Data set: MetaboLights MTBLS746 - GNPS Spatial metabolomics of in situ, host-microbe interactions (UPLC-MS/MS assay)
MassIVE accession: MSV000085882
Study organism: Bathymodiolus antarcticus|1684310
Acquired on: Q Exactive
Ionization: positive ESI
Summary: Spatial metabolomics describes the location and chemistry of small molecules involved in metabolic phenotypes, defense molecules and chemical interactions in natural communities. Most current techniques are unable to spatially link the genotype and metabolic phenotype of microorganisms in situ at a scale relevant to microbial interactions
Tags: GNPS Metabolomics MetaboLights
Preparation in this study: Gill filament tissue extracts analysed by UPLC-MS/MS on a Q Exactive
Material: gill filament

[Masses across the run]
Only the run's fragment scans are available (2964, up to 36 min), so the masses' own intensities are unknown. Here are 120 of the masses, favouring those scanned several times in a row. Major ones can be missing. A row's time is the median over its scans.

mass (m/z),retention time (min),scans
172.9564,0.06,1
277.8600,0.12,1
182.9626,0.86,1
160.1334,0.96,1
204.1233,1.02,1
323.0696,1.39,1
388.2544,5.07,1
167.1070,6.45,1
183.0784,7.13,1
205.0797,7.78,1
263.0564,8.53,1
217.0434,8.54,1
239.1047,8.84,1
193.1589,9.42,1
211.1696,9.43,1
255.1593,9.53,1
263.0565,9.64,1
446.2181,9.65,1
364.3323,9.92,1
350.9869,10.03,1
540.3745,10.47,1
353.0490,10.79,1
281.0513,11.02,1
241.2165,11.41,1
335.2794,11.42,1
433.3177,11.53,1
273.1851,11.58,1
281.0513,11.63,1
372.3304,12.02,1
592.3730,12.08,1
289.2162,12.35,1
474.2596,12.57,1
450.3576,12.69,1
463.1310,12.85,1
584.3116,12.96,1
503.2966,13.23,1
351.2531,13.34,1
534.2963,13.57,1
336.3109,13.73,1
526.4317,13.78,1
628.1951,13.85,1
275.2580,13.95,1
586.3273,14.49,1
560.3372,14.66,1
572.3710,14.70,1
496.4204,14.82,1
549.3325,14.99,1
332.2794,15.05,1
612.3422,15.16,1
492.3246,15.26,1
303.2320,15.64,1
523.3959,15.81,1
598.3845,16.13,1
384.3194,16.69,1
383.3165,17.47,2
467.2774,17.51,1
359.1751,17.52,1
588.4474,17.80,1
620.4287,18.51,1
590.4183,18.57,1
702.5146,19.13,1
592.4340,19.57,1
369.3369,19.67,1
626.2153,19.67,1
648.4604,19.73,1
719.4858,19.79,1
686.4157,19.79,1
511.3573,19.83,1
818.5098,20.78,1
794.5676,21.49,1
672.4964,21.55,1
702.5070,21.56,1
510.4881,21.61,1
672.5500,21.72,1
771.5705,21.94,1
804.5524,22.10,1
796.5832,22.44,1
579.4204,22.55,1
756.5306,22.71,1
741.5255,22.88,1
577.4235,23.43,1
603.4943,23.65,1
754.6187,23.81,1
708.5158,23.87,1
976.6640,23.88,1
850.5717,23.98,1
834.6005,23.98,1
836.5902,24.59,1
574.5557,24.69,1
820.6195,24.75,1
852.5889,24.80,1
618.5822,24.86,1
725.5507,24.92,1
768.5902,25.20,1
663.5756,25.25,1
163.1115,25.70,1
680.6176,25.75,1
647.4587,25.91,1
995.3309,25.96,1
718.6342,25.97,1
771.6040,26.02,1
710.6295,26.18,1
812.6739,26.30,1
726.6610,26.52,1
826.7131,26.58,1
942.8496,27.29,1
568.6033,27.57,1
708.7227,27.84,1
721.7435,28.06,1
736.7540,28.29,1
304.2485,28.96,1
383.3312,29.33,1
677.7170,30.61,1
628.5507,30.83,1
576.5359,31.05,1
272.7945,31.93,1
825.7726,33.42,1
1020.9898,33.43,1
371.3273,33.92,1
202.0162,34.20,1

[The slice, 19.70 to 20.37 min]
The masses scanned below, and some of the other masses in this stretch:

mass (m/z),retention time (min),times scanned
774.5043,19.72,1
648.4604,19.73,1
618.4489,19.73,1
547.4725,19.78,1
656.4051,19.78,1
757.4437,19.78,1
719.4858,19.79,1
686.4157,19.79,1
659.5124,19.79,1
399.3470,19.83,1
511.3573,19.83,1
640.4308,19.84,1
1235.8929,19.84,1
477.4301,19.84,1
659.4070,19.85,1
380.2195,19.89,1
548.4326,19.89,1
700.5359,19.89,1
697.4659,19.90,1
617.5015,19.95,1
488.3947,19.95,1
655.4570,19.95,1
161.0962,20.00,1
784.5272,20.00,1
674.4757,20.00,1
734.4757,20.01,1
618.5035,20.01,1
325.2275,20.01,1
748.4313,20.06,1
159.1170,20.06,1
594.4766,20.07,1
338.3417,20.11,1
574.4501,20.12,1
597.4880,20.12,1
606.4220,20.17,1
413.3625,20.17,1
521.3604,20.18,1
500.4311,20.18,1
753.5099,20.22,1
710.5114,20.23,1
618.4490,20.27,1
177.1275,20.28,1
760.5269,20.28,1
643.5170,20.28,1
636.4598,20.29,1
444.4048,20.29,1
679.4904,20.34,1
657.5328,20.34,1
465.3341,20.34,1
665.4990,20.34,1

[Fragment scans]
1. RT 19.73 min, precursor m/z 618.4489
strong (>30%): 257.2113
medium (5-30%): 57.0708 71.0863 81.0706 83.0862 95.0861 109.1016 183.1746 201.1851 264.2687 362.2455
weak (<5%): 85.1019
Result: A weak lead: PE O-28:2, C33H64NO7P, [M+H]+.
Peaks: m/z 57.0708 C4H9+; m/z 71.0863 C5H11+; m/z 81.0706 C6H9+; m/z 83.0862 C6H11+; m/z 85.1019 C6H13+; m/z 95.0861 C7H11+; m/z 109.1016 C8H13+; m/z 183.1746 C12H23O+; m/z 201.1851 C12H25O2+; m/z 257.2113 C15H29O3+; m/z 264.2687 C18H34N+

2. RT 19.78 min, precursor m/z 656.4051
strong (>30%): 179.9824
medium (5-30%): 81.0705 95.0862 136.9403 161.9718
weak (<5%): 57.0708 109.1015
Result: Comes out with scan 1, and together they fit one molecule, C33H64NO7P, as [M+H]+ there and [M+K]+ here. A weak lead: PE O-28:2, C33H64NO7P, [M+K]+. Another ion of the same compound would help confirm this.
Peaks: m/z 57.0708 C4H9+; m/z 81.0705 C6H9+; m/z 95.0862 C7H11+; m/z 109.1015 C8H13+; m/z 161.9718 C2H6KNO3P+; m/z 179.9824 C2H8KNO4P+

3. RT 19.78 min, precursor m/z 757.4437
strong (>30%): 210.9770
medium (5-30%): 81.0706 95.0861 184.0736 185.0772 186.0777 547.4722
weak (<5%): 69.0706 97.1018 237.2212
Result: Ion formula probably C38H71KO10P+.
Peaks: m/z 69.0706 C5H9+; m/z 81.0706 C6H9+; m/z 95.0861 C7H11+; m/z 97.1018 C7H13+; m/z 210.9770 C3H9KO6P+; m/z 237.2212 C16H29O+; m/z 547.4722 C35H63O4+

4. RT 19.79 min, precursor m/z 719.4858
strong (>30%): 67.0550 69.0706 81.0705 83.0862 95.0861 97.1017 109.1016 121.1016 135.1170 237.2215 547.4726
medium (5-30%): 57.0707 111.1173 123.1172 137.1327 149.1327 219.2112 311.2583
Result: Ion formula probably C38H72O10P+.
Peaks: m/z 57.0707 C4H9+; m/z 67.0550 C5H7+; m/z 69.0706 C5H9+; m/z 81.0705 C6H9+; m/z 83.0862 C6H11+; m/z 95.0861 C7H11+; m/z 97.1017 C7H13+; m/z 109.1016 C8H13+; m/z 111.1173 C8H15+; m/z 121.1016 C9H13+; m/z 123.1172 C9H15+; m/z 135.1170 C10H15+; m/z 137.1327 C10H17+; m/z 149.1327 C11H17+; m/z 219.2112 C16H27+; m/z 237.2215 C16H29O+; m/z 311.2583 C19H35O3+; m/z 547.4726 C35H63O4+

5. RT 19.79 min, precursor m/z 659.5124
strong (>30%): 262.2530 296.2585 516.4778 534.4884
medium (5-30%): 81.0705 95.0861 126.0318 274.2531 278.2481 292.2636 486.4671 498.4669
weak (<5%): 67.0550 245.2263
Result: Likely the lipid PE-Cer 34:2;O2 (C36H71N2O6P, [M+H]+).
Peaks: m/z 67.0550 C5H7+; m/z 81.0705 C6H9+; m/z 95.0861 C7H11+; m/z 126.0318 C2H9NO3P+; m/z 245.2263 C18H29+; m/z 262.2530 C18H32N+; m/z 274.2531 C19H32N+; m/z 278.2481 C18H32NO+; m/z 292.2636 C19H34NO+; m/z 486.4671 C33H60NO+; m/z 516.4778 C34H62NO2+; m/z 534.4884 C34H64NO3+

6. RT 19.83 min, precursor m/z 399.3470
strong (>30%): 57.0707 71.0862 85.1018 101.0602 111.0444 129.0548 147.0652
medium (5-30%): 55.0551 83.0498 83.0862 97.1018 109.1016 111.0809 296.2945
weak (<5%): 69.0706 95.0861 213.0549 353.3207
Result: Ion C24H47O4+, likely [M+H]+ of C24H46O4; structure open.
Structure candidates for C24H46O4 [M+H]+, most likely first: bis(7-methyloctyl) hexanedioate, CC(C)CCCCCCOC(=O)CCCCC(=O)OCCCCCCC(C)C, p=0.16; dinonyl hexanedioate, CCCCCCCCCOC(=O)CCCCC(=O)OCCCCCCCCC, p=0.03; not listed, p=0.81
Peaks: m/z 55.0551 C4H7+; m/z 57.0707 C4H9+; m/z 69.0706 C5H9+; m/z 71.0862 C5H11+; m/z 83.0498 C5H7O+; m/z 83.0862 C6H11+; m/z 85.1018 C6H13+; m/z 95.0861 C7H11+; m/z 97.1018 C7H13+; m/z 101.0602 C5H9O2+; m/z 109.1016 C8H13+; m/z 111.0444 C6H7O2+; m/z 111.0809 C7H11O+; m/z 129.0548 C6H9O3+; m/z 147.0652 C6H11O4+

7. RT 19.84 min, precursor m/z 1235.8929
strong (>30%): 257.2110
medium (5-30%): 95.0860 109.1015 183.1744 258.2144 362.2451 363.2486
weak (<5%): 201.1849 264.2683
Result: Ion formula probably C66H129N2O14P2+. Another ion of the same compound would help confirm this.

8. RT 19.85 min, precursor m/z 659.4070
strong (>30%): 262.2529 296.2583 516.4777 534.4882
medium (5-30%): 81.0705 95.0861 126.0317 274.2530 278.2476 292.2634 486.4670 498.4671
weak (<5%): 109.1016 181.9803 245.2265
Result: Fragments with one fitting formula: 95.0861 C7H11+, 81.0705 C6H9+.

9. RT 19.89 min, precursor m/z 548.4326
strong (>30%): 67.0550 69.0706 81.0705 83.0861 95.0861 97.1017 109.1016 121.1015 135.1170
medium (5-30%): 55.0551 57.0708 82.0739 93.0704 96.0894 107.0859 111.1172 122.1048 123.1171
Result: Formula candidates: C33H58NO5+ 0.51. If C33H58NO5+: fragments: 135.1170 C10H15+, 123.1171 C9H15+, 121.1015 C9H13+, 111.1172 C8H15+, 109.1016 C8H13+, 107.0859 C8H11+, 97.1017 C7H13+, 95.0861 C7H11+, 93.0704 C7H9+, 83.0861 C6H11+, 81.0705 C6H9+, 69.0706 C5H9+, 67.0550 C5H7+, 57.0708 C4H9+, 55.0551 C4H7+.

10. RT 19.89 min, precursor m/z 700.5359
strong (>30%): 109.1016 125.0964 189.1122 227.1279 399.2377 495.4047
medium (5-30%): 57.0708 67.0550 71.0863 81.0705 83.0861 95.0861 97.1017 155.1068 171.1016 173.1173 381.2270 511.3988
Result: Ion formula probably C39H74NO9+.
Peaks: m/z 57.0708 C4H9+; m/z 67.0550 C5H7+; m/z 71.0863 C5H11+; m/z 81.0705 C6H9+; m/z 83.0861 C6H11+; m/z 95.0861 C7H11+; m/z 97.1017 C7H13+; m/z 109.1016 C8H13+; m/z 125.0964 C8H13O+; m/z 155.1068 C9H15O2+; m/z 171.1016 C9H15O3+; m/z 173.1173 C9H17O3+; m/z 189.1122 C9H17O4+; m/z 227.1279 C12H19O4+; m/z 495.4047 C30H55O5+

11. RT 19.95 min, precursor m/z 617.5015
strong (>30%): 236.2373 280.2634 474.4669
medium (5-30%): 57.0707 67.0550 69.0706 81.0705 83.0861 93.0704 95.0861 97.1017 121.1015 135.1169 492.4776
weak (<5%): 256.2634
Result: Ion C34H70N2O5P+, likely [M+H]+ of C34H69N2O5P; structure open.

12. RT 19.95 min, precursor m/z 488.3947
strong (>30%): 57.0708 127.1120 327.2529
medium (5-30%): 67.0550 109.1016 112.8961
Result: Ion formula probably C27H54NO6+.
Peaks: m/z 57.0708 C4H9+; m/z 67.0550 C5H7+; m/z 109.1016 C8H13+; m/z 127.1120 C8H15O+

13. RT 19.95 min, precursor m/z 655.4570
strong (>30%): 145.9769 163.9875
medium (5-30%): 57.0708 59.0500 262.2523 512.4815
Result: Appears at about the same time as scan 11, and the two masses fit one molecule, C34H69N2O5P, as [M+H]+ there and [M+K]+ here. The ion is then C34H69KN2O5P+.
Peaks: m/z 57.0708 C4H9+; m/z 59.0500 C3H7O+; m/z 163.9875 C2H8KNO3P+

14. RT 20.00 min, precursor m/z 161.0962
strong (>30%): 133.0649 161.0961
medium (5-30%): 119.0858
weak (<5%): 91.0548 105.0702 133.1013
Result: Composition C11H13O+; not identified further.
Peaks: m/z 91.0548 C7H7+ (loss of C4H6O); m/z 105.0702 C8H9+ (loss of C3H4O); m/z 119.0858 C9H11+ (loss of C2H2O); m/z 133.0649 C9H9O+ (loss of C2H4); m/z 133.1013 C10H13+ (loss of CO); m/z 161.0961 C11H13O+ precursor

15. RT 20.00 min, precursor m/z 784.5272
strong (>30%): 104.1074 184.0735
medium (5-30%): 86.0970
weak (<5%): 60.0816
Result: Fragments with one fitting formula: 104.1074 C5H14NO+, 86.0970 C5H12N+.

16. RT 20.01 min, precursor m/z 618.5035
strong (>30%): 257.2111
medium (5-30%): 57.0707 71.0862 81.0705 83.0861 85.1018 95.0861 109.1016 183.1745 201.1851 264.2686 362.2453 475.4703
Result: Fragments with one fitting formula: 109.1016 C8H13+, 95.0861 C7H11+, 85.1018 C6H13+, 83.0861 C6H11+, 81.0705 C6H9+, 71.0862 C5H11+.

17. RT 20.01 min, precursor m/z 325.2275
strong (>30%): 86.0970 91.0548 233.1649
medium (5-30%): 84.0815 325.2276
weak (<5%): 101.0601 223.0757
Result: Composition C21H29N2O+; not identified further.
Peaks: m/z 84.0815 C5H10N+; m/z 86.0970 C5H12N+; m/z 91.0548 C7H7+; m/z 233.1649 C14H21N2O+ (loss of C7H8); m/z 325.2276 C21H29N2O+ precursor

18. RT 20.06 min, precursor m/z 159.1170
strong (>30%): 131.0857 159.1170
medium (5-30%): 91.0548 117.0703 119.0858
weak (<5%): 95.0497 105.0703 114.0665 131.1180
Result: Composition C12H15+; not identified further.
Peaks: m/z 91.0548 C7H7+ (loss of C5H8); m/z 105.0703 C8H9+ (loss of C4H6); m/z 117.0703 C9H9+ (loss of C3H6); m/z 119.0858 C9H11+ (loss of C3H4); m/z 131.0857 C10H11+ (loss of C2H4); m/z 159.1170 C12H15+ precursor

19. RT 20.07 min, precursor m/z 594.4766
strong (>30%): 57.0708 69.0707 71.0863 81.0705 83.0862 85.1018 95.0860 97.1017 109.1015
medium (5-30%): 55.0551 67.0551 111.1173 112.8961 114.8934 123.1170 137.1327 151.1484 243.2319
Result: Fragments with one fitting formula: 151.1484 C11H19+, 137.1327 C10H17+, 123.1170 C9H15+, 111.1173 C8H15+, 109.1015 C8H13+, 97.1017 C7H13+, 95.0860 C7H11+, 85.1018 C6H13+, 83.0862 C6H11+, 81.0705 C6H9+, 71.0863 C5H11+, 69.0707 C5H9+.

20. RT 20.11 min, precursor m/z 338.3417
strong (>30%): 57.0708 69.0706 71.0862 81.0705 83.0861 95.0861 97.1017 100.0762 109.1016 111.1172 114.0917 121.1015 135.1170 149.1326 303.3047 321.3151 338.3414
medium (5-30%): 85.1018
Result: Ion C22H44NO+, likely [M+H]+ of C22H43NO; structure open.
Peaks: m/z 57.0708 C4H9+; m/z 69.0706 C5H9+; m/z 71.0862 C5H11+; m/z 81.0705 C6H9+; m/z 83.0861 C6H11+; m/z 85.1018 C6H13+; m/z 95.0861 C7H11+; m/z 97.1017 C7H13+; m/z 100.0762 C5H10NO+; m/z 109.1016 C8H13+; m/z 111.1172 C8H15+; m/z 114.0917 C6H12NO+; m/z 121.1015 C9H13+; m/z 135.1170 C10H15+; m/z 149.1326 C11H17+; m/z 303.3047 C22H39+ (loss of H2O + NH3); m/z 338.3414 C22H44NO+ precursor

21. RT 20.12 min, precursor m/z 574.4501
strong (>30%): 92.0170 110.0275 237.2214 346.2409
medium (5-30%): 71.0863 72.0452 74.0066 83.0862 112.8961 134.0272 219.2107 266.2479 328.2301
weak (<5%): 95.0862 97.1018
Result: Ion formula probably C32H64NO5S+.
Structure candidates for C32H63NO5S [M+H]+, most likely first: CCCCCCCCCCCCCC=CC(O)C(CS(=O)(=O)O)NC(=O)CCCCCCCCCCCCC, p=0.15; not listed, p=0.85
Peaks: m/z 71.0863 C5H11+; m/z 72.0452 C3H6NO+; m/z 74.0066 C2H4NS+; m/z 83.0862 C6H11+; m/z 92.0170 C2H6NOS+; m/z 95.0862 C7H11+; m/z 97.1018 C7H13+; m/z 110.0275 C2H8NO2S+; m/z 134.0272 C4H8NO2S+; m/z 219.2107 C16H27+; m/z 237.2214 C16H29O+; m/z 266.2479 C17H32NO+

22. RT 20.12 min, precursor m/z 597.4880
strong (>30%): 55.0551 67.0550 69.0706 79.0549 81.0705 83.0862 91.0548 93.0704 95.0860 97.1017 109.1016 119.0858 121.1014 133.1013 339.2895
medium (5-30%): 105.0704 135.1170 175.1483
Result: Ion formula probably C39H65O4+.
Peaks: m/z 55.0551 C4H7+; m/z 67.0550 C5H7+; m/z 69.0706 C5H9+; m/z 79.0549 C6H7+; m/z 81.0705 C6H9+; m/z 83.0862 C6H11+; m/z 91.0548 C7H7+; m/z 93.0704 C7H9+; m/z 95.0860 C7H11+; m/z 97.1017 C7H13+; m/z 105.0704 C8H9+; m/z 109.1016 C8H13+; m/z 119.0858 C9H11+; m/z 121.1014 C9H13+; m/z 133.1013 C10H13+; m/z 135.1170 C10H15+; m/z 175.1483 C13H19+; m/z 339.2895 C21H39O3+

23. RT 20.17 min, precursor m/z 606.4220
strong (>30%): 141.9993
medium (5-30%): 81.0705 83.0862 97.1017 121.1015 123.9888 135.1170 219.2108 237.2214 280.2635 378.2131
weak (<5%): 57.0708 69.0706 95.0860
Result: Fragments with one fitting formula: 135.1170 C10H15+, 121.1015 C9H13+, 97.1017 C7H13+, 83.0862 C6H11+, 81.0705 C6H9+.

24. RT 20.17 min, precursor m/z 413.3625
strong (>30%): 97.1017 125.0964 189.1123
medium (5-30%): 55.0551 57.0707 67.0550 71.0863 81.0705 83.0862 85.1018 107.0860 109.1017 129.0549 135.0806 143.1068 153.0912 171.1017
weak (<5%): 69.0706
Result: Tentatively 1-O-heptyl 10-O-octyl decanedioate, CCCCCCCCOC(=O)CCCCCCCCC(=O)OCCCCCCC or a related isomer (C25H48O4, [M+H]+).
Peaks: m/z 55.0551 C4H7+; m/z 57.0707 C4H9+; m/z 67.0550 C5H7+; m/z 69.0706 C5H9+; m/z 71.0863 C5H11+; m/z 81.0705 C6H9+; m/z 83.0862 C6H11+; m/z 85.1018 C6H13+; m/z 97.1017 C7H13+; m/z 107.0860 C8H11+; m/z 109.1017 C8H13+; m/z 125.0964 C8H13O+; m/z 129.0549 C6H9O3+; m/z 135.0806 C9H11O+; m/z 143.1068 C8H15O2+; m/z 153.0912 C9H13O2+; m/z 171.1017 C9H15O3+; m/z 189.1123 C9H17O4+

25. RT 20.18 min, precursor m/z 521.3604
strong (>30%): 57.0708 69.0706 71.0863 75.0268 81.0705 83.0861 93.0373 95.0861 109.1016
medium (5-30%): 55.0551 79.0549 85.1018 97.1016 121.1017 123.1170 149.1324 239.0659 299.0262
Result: Composition C29H54KO5+; not identified further. Another ion of the same compound would help confirm this.
Peaks: m/z 55.0551 C4H7+; m/z 57.0708 C4H9+; m/z 69.0706 C5H9+; m/z 71.0863 C5H11+; m/z 79.0549 C6H7+; m/z 81.0705 C6H9+; m/z 83.0861 C6H11+; m/z 85.1018 C6H13+; m/z 95.0861 C7H11+; m/z 97.1016 C7H13+; m/z 109.1016 C8H13+; m/z 121.1017 C9H13+; m/z 123.1170 C9H15+; m/z 149.1324 C11H17+

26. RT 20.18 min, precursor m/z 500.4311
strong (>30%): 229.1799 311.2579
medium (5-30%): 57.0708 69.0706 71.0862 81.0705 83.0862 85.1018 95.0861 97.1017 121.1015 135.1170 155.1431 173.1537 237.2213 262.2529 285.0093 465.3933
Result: DG 10:0_16:1, C29H54O5, [M+NH4]+; diacylglycerol by its class-specific fragments.
Peaks: m/z 57.0708 C4H9+; m/z 69.0706 C5H9+; m/z 71.0862 C5H11+; m/z 81.0705 C6H9+; m/z 83.0862 C6H11+; m/z 85.1018 C6H13+; m/z 95.0861 C7H11+; m/z 97.1017 C7H13+; m/z 121.1015 C9H13+; m/z 135.1170 C10H15+; m/z 155.1431 C10H19O+; m/z 173.1537 C10H21O2+; m/z 229.1799 C13H25O3+; m/z 237.2213 C16H29O+

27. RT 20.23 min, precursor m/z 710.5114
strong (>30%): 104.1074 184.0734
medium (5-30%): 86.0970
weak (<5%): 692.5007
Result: Level 3: PC O-32:5 | C40H72NO7P | [M+H]+. Sum composition; the individual chains are not resolved.
Peaks: m/z 86.0970 C5H12N+; m/z 104.1074 C5H14NO+; m/z 184.0734 C5H15NO4P+

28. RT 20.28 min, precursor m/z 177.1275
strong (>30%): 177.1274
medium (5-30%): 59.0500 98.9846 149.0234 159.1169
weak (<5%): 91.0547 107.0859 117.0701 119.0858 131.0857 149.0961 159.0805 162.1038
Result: Composition C12H17O+; not identified further.
Peaks: m/z 59.0500 C3H7O+; m/z 91.0547 C7H7+ (loss of C5H10O); m/z 107.0859 C8H11+ (loss of C4H6O); m/z 117.0701 C9H9+ (loss of C3H8O); m/z 119.0858 C9H11+ (loss of C3H6O); m/z 131.0857 C10H11+ (loss of C2H6O); m/z 149.0961 C10H13O+ (loss of C2H4); m/z 159.1169 C12H15+ (loss of H2O); m/z 177.1274 C12H17O+ precursor

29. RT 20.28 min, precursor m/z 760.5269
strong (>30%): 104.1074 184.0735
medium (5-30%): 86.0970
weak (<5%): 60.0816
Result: Lipid: PC O-36:8 (C44H74NO7P, [M+H]+).
Peaks: m/z 60.0816 C3H10N+; m/z 86.0970 C5H12N+; m/z 104.1074 C5H14NO+; m/z 184.0735 C5H15NO4P+

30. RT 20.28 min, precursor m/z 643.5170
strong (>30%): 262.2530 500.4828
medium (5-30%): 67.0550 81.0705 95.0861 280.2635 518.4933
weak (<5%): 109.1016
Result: Ion C36H72N2O5P+, likely [M+H]+ of C36H71N2O5P; structure open.
Structure candidates for C36H71N2O5P [M+H]+, most likely first: CCCCCCCCCC=CCCC=CC(O)C(COP(=O)(O)CCN)NC(=O)CCCCCCCCCCCCCCC, p=0.46; not listed, p=0.54
Peaks: m/z 67.0550 C5H7+; m/z 81.0705 C6H9+; m/z 95.0861 C7H11+; m/z 109.1016 C8H13+; m/z 262.2530 C18H32N+; m/z 500.4828 C34H62NO+; m/z 518.4933 C34H64NO2+

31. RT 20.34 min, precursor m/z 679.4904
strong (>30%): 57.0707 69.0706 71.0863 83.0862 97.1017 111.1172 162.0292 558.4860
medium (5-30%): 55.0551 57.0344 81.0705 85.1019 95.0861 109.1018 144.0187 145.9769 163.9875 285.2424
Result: Ion formula probably C36H72O9P+.
Peaks: m/z 55.0551 C4H7+; m/z 57.0344 C3H5O+; m/z 57.0707 C4H9+; m/z 69.0706 C5H9+; m/z 71.0863 C5H11+; m/z 81.0705 C6H9+; m/z 83.0862 C6H11+; m/z 85.1019 C6H13+; m/z 95.0861 C7H11+; m/z 97.1017 C7H13+; m/z 109.1018 C8H13+; m/z 111.1172 C8H15+; m/z 145.9769 C4H3O4P+•

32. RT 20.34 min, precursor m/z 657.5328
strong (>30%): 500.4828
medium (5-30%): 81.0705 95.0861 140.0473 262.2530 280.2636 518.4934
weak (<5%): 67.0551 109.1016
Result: Fragments with one fitting formula: 95.0861 C7H11+, 81.0705 C6H9+. Formula candidates: C37H74N2O5P+ 0.21.

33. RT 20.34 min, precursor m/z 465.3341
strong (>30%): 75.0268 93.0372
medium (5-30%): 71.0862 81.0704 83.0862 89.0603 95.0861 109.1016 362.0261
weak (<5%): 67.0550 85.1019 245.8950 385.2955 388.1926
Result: Composition C26H50KO4+; not identified further. Another ion of the same compound would help confirm this. Much of the strong signal is not assigned to this ion.

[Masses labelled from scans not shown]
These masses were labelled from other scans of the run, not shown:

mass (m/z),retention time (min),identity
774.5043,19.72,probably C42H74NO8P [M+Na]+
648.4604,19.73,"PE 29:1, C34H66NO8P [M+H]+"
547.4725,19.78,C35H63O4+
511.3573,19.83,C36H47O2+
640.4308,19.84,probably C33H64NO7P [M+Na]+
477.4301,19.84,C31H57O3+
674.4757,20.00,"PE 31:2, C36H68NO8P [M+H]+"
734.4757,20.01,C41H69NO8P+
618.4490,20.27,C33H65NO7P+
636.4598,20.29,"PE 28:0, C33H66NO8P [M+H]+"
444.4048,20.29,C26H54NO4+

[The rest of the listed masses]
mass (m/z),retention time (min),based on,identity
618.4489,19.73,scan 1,"tentatively PE O-28:2, C33H64NO7P [M+H]+"
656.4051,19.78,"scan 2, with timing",probably [M+K]+ of the molecule that gives 618.4489 (tentatively PE O-28:2)
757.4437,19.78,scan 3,tentatively C38H71KO10P+
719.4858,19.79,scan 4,tentatively C38H72O10P+
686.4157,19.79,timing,probably [M+K]+ of the molecule that gives 648.4604 (PE 29:1)
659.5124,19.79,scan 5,"likely PE-Cer 34:2;O2, C36H71N2O6P [M+H]+"
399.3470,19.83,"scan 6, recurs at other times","probably C24H46O4 [M+H]+ (perhaps background, or a peak's tail)"
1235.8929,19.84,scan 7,tentatively C66H129N2O14P2+
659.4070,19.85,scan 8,no label
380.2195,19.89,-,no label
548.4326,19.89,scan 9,no label
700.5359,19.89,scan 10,tentatively C39H74NO9+
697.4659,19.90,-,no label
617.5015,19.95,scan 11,probably C34H69N2O5P [M+H]+
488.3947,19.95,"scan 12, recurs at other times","tentatively C27H54NO6+ (perhaps background, or a peak's tail)"
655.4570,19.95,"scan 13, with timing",probably [M+K]+ of the molecule that gives 617.5015 (C34H69N2O5P)
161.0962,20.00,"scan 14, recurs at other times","C11H13O+ (perhaps background, or a peak's tail)"
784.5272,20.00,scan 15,no label
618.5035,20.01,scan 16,no label
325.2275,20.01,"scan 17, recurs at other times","C21H29N2O+ (perhaps background, or a peak's tail)"
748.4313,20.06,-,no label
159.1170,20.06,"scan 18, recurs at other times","C12H15+ (perhaps background, or a peak's tail)"
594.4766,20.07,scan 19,no label
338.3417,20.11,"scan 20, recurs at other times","probably C22H43NO [M+H]+ (perhaps background, or a peak's tail)"
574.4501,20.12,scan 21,tentatively C32H64NO5S+
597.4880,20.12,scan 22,tentatively C39H65O4+
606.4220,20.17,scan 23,no label
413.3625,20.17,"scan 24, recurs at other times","tentatively 1-O-heptyl 10-O-octyl decanedioate or an isomer, C25H48O4 [M+H]+, usually a lab contaminant (perhaps background, or a peak's tail)"
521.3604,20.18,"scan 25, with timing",probably [M+K]+ of the molecule that gives 500.4311 (DG 10:0_16:1)
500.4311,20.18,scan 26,"DG 10:0_16:1, C29H54O5 [M+NH4]+"
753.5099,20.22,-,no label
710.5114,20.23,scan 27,"PC O-32:5, C40H72NO7P [M+H]+"
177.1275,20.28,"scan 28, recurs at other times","C12H17O+ (perhaps background, or a peak's tail)"
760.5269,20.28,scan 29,"PC O-36:8, C44H74NO7P [M+H]+"
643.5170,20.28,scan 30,probably C36H71N2O5P [M+H]+
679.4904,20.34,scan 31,tentatively C36H72O9P+
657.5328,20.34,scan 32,no label
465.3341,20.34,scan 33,probably C26H50KO4+ (the spectrum may be mixed)
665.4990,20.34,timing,probably [M+Na]+ of the molecule that gives 643.5170 (C36H71N2O5P)

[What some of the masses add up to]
- At 19.73 min, 2 masses probably come from one molecule, PE 29:1 (C34H66NO8P): 648.4604 [M+H]+ and 686.4157 [M+K]+.
- At 19.73 min, 2 masses probably come from one molecule, tentatively PE O-28:2 (C33H64NO7P): 618.4489 [M+H]+ and 656.4051 [M+K]+.
- At 19.95 min, 2 masses probably come from one molecule, C34H69N2O5P: 617.5015 [M+H]+ and 655.4570 [M+K]+.
- At 20.18 min, 2 masses probably come from one molecule, DG 10:0_16:1 (C29H54O5): 500.4311 [M+NH4]+ and 521.3604 [M+K]+.
- At 20.28 min, 2 masses probably come from one molecule, C36H71N2O5P: 643.5170 [M+H]+ and 665.4990 [M+Na]+.